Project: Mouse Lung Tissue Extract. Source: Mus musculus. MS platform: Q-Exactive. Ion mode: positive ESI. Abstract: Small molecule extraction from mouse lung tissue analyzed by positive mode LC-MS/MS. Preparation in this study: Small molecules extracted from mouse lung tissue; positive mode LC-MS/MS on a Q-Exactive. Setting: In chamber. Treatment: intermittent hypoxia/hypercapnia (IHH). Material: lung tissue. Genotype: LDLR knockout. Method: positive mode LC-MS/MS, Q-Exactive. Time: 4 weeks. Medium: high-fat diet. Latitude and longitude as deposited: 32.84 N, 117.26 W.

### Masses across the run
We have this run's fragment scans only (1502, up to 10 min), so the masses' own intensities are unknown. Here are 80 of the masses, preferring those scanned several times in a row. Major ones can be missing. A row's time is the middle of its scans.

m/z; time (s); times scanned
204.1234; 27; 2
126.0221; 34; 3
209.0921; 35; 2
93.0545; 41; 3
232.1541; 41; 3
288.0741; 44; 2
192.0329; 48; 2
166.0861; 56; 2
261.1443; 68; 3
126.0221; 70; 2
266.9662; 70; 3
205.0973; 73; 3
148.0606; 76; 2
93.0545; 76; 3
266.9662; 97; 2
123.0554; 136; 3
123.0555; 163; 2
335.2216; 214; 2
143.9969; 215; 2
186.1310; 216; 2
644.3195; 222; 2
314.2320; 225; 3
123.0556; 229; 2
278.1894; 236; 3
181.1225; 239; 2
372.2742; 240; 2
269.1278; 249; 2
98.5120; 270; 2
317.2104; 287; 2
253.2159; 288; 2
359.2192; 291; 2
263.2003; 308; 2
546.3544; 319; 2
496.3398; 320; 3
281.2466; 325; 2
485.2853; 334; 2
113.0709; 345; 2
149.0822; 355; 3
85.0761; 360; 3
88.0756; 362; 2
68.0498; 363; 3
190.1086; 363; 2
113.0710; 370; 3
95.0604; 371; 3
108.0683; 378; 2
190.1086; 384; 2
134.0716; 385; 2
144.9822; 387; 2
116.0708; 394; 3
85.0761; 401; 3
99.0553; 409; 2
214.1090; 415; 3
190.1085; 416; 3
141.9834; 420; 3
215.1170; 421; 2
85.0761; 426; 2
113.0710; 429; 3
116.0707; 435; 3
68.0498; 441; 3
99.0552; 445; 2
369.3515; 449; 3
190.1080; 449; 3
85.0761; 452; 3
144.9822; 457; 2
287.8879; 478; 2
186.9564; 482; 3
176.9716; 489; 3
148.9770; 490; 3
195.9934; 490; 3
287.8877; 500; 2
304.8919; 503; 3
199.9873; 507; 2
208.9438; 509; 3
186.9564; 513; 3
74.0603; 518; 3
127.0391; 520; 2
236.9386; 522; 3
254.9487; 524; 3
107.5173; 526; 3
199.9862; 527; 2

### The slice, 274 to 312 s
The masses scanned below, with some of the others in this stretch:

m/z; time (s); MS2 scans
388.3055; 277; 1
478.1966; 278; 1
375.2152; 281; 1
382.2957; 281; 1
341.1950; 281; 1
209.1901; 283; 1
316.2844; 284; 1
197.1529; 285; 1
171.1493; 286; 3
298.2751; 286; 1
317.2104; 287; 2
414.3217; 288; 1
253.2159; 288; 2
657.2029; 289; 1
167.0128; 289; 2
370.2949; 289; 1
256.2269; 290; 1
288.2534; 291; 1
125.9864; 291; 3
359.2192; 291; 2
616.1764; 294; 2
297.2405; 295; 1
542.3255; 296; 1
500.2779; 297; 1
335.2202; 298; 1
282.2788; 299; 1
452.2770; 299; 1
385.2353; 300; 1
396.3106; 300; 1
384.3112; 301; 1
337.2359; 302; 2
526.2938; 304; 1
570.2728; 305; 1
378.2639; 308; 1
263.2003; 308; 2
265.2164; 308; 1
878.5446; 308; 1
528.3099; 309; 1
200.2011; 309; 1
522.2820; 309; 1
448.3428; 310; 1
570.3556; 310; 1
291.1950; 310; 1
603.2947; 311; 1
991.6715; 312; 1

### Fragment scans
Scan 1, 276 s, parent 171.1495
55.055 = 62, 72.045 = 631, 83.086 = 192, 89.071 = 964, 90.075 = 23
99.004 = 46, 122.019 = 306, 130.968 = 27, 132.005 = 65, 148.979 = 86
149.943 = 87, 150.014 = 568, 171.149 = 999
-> Fragments: 89.071 C3H9N2O+, 83.086 C6H11+, 72.045 C3H6NO+, 55.055 C4H7+. Tentatively 3-Cyclohexyl-1,1-dimethylurea, CN(C)C(=O)NC1CCCCC1 (C9H18N2O, [M+H]+). Estimated probability 0.62.
Possible structures for C9H18N2O [M+H]+ (probability):
  0.62 3-Cyclohexyl-1,1-dimethylurea, CN(C)C(=O)NC1CCCCC1
  0.38 not listed

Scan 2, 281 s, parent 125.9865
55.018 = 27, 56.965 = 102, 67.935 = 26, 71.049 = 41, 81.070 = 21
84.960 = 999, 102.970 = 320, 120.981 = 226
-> Probably not a sample metabolite as such: calcium adduct ion, CaC3H4NO2+. Estimated probability 0.65.

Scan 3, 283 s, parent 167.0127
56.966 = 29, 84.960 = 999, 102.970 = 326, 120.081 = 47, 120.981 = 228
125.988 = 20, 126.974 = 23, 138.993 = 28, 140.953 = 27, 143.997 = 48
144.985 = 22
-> Reads as inorganic or metal-containing ion. Estimated probability 0.80.

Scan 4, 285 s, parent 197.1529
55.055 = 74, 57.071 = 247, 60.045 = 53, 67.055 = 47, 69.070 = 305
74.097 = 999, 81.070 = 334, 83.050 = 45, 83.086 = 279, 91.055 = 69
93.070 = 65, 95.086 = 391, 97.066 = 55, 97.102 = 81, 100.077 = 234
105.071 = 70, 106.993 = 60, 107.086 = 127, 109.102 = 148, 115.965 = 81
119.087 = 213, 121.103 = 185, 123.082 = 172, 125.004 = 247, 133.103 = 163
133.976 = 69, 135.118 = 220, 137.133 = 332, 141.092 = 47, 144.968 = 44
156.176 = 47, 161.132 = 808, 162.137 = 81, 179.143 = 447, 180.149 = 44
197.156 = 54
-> Losses from the precursor: H2O to 179.143, 2 H2O to 161.132, C2H4O2 to 137.133. Assigned product ions: 179.143 C12H19O+, 161.132 C12H17+, 137.133 C10H17+, 95.086 C7H11+, 81.070 C6H9+, 69.070 C5H9+. The ion is C12H21O2+. Estimated probability 1.00.

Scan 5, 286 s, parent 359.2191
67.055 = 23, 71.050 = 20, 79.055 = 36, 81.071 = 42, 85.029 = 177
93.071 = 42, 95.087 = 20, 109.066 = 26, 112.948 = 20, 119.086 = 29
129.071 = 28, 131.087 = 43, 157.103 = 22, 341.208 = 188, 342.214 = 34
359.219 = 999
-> Losses from the precursor: H2O to 341.208. Likely formula C20H32O4 ([M+Na]+, ion C20H32NaO4+). This scan alone may not settle the call. Estimated probability 0.80.
Possible structures for C20H32O4 [M+Na]+ (probability):
  0.18 PGB1, CCCCCC(O)C=CC1=C(CCCCCCC(=O)O)C(=O)CC1
  0.07 11-deoxy Prostaglandin E2, CCCCCC(O)C=CC1CCC(=O)C1CC=CCCCC(=O)O
  0.75 not listed

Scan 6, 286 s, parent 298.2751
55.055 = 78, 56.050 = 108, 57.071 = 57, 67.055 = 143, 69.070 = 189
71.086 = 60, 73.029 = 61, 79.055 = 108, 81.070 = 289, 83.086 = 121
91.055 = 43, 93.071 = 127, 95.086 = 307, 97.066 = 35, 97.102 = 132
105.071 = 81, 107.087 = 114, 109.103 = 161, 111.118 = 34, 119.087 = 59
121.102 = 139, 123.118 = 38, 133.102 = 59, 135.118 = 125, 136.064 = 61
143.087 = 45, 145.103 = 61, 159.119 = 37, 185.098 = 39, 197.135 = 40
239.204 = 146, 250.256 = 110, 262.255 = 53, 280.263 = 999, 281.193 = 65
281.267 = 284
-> Peaks explained: 280.263 C18H34NO+, 97.102 C7H13+, 95.086 C7H11+, 81.070 C6H9+, 69.070 C5H9+, 67.055 C5H7+. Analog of SPB 17:1;O2; mass difference +12.0000, +C. Formula C18H35NO2, [M+H]+. The link is tentative.

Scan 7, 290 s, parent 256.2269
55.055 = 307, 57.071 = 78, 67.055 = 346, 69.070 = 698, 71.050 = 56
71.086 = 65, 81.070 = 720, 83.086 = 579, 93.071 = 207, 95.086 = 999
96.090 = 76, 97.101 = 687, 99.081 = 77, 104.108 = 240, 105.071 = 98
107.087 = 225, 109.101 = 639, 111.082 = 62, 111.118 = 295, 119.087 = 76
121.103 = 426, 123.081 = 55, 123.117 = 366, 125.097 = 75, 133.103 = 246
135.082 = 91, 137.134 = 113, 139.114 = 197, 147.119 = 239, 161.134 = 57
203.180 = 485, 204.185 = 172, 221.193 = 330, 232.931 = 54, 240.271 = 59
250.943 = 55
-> Fragments: 109.101 C8H13+, 97.101 C7H13+, 95.086 C7H11+, 83.086 C6H11+, 81.070 C6H9+, 69.070 C5H9+. The ion is C15H30NO2+. Estimated probability 1.00.

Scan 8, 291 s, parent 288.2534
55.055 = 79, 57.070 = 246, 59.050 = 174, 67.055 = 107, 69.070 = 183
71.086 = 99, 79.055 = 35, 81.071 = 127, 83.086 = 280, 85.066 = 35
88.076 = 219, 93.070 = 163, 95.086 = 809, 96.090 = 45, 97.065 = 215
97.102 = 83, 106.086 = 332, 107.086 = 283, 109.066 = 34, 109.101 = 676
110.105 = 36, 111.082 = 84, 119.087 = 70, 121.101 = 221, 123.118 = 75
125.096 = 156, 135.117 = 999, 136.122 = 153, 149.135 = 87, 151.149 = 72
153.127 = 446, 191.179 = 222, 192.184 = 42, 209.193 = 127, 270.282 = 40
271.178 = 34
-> Assigned product ions: 153.127 C10H17O+, 135.117 C10H15+, 109.101 C8H13+, 107.086 C8H11+, 106.086 C4H12NO2+, 95.086 C7H11+. The ion is C16H34NO3+. Estimated probability 1.00.
Possible structures for C16H33NO3 [M+H]+ (probability):
  0.12 Lauryl diethanolamide, CCCCCCCCCCCC(=O)N(CCO)CCO
  0.03 N-(1,3-dihydroxy-2-methylpropan-2-yl)dodecanamide, CCCCCCCCCCCC(=O)NC(C)(CO)CO
  0.85 not listed

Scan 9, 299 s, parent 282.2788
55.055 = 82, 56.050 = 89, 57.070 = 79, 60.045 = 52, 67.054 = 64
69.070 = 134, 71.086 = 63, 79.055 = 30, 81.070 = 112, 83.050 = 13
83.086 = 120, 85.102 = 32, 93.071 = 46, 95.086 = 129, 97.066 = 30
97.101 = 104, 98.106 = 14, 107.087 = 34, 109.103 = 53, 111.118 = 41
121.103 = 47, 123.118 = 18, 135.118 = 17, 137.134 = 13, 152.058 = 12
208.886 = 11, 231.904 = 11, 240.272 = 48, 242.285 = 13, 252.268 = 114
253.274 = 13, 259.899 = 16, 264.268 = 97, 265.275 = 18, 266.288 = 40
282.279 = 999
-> Assigned ions: 95.086 C7H11+, 69.070 C5H9+. The ion is C18H36NO+. Estimated probability 1.00.

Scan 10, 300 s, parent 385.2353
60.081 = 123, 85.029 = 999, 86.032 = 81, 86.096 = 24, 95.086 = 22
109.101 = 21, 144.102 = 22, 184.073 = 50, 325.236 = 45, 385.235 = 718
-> The ion is C22H34NaO4+. Another ion of the same compound would help confirm this. Estimated probability 0.98.

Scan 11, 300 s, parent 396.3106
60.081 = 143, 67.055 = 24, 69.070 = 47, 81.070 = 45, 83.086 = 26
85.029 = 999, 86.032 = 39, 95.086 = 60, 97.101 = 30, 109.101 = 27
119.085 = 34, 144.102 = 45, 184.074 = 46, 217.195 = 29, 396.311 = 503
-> Peaks explained: 144.102 C7H14NO2+, 95.086 C7H11+, 85.029 C4H5O2+, 81.070 C6H9+, 69.070 C5H9+, 60.081 C3H10N+. The ion is C23H42NO4+. Estimated probability 1.00. Class: Fatty Acyls.

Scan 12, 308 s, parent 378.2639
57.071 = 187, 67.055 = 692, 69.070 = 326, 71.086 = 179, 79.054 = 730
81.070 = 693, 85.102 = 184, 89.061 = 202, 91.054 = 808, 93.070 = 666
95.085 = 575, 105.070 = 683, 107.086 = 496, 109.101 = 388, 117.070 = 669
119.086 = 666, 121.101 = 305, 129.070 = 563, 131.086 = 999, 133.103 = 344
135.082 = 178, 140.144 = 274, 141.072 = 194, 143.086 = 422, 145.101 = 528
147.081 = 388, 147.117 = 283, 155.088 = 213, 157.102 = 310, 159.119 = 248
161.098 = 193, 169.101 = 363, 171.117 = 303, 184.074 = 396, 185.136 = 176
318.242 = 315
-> Fragment formulas: 131.086 C10H11+, 105.070 C8H9+, 91.054 C7H7+, 81.070 C6H9+, 79.054 C6H7+, 67.055 C5H7+. Putatively Prostaglandin E2 Ethanolamide (C22H37NO5, [M+H-H2O]+): CCCCCC(O)C=CC1C(O)CC(=O)C1CC=CCCCC(=O)NCCO. Belongs to Lipids and lipid-like molecules / Fatty Acyls.

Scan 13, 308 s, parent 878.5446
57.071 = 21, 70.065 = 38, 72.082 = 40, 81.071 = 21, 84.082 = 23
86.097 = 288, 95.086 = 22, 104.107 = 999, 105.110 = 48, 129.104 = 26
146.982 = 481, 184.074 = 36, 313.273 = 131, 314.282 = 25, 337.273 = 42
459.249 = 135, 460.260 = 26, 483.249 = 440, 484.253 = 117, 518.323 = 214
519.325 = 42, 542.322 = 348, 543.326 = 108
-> By mass alone: 104.107 C5H14NO+, 86.097 C5H12N+. No confident formula. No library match.

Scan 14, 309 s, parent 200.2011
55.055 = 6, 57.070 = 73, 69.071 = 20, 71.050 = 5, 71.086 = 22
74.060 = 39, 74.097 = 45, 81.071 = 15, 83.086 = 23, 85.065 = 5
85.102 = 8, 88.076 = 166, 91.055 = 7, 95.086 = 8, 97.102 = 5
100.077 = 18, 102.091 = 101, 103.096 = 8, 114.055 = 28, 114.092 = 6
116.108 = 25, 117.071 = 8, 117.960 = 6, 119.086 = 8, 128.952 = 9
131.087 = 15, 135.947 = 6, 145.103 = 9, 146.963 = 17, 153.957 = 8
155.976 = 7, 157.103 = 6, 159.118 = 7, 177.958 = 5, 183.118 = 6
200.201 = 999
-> Assigned product ions: 102.091 C5H12NO+, 88.076 C4H10NO+, 74.097 C4H12N+, 57.070 C4H9+. Likely formula C12H25NO ([M+H]+, ion C12H26NO+). Estimated probability 0.96. Class: Fatty Acyls.
Possible structures for C12H25NO [M+H]+ (probability):
  0.38 Dodecanamide, CCCCCCCCCCCC(N)=O
  0.06 N,N-Dimethyldecanamide, CCCCCCCCCC(=O)N(C)C
  0.56 not listed

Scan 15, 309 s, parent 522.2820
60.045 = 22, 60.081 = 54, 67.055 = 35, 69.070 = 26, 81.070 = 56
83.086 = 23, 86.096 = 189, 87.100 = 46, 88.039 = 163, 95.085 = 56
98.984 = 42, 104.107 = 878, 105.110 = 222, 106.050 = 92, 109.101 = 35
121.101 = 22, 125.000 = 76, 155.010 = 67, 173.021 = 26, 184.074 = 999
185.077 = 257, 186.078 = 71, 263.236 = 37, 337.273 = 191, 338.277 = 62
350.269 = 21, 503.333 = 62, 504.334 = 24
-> Ion formula probably C24H45NO9P+. The call may need more than this one scan. Estimated probability 0.54.

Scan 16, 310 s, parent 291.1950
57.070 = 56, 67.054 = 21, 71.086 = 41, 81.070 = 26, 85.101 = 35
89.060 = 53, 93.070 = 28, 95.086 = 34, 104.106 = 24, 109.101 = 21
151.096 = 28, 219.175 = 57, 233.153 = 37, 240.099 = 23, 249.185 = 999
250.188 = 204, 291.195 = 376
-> Peaks explained: 249.185 C16H25O2+, 219.175 C15H23O+, 71.086 C5H11+, 57.070 C4H9+. The ion is C18H27O3+. Estimated probability 0.98.

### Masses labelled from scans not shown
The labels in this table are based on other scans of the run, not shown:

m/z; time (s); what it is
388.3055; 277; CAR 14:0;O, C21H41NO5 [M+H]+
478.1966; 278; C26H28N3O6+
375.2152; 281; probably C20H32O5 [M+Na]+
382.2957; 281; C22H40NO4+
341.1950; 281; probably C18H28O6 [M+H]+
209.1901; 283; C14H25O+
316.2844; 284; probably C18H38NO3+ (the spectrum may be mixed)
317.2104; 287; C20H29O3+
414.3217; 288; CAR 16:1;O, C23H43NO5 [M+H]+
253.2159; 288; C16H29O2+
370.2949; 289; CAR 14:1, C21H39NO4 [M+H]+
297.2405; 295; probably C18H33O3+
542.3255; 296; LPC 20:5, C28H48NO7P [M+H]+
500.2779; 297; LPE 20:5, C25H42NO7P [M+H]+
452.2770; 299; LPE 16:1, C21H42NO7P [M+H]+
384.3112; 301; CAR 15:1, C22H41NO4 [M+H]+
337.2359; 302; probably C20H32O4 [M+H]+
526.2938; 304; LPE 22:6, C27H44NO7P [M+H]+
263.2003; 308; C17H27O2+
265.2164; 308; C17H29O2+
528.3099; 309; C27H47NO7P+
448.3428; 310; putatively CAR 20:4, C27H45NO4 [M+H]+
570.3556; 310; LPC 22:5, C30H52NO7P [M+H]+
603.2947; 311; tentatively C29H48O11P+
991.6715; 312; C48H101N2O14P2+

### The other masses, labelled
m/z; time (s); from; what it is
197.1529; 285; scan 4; C12H21O2+
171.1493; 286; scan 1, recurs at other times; tentatively 3-Cyclohexyl-1,1-dimethylurea, C9H18N2O [M+H]+ (perhaps background, or a peak's tail)
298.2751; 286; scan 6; probably C18H35NO2 [M+H]+
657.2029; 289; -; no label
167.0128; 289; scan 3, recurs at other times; probably an inorganic or metal-containing ion (perhaps background, or a peak's tail)
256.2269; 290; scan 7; C15H30NO2+
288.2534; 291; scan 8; C16H34NO3+
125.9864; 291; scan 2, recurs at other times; probably a calcium adduct ion (perhaps background, or a peak's tail)
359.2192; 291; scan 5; probably C20H32O4 [M+Na]+
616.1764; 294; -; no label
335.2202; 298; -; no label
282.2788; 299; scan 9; C18H36NO+
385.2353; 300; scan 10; probably C22H34NaO4+
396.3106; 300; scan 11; C23H42NO4+
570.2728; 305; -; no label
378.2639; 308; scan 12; putatively Prostaglandin E2 Ethanolamide, C22H37NO5 [M+H-H2O]+
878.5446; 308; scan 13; no label
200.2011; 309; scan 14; probably C12H25NO [M+H]+
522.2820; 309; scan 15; tentatively C24H45NO9P+
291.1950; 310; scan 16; C18H27O3+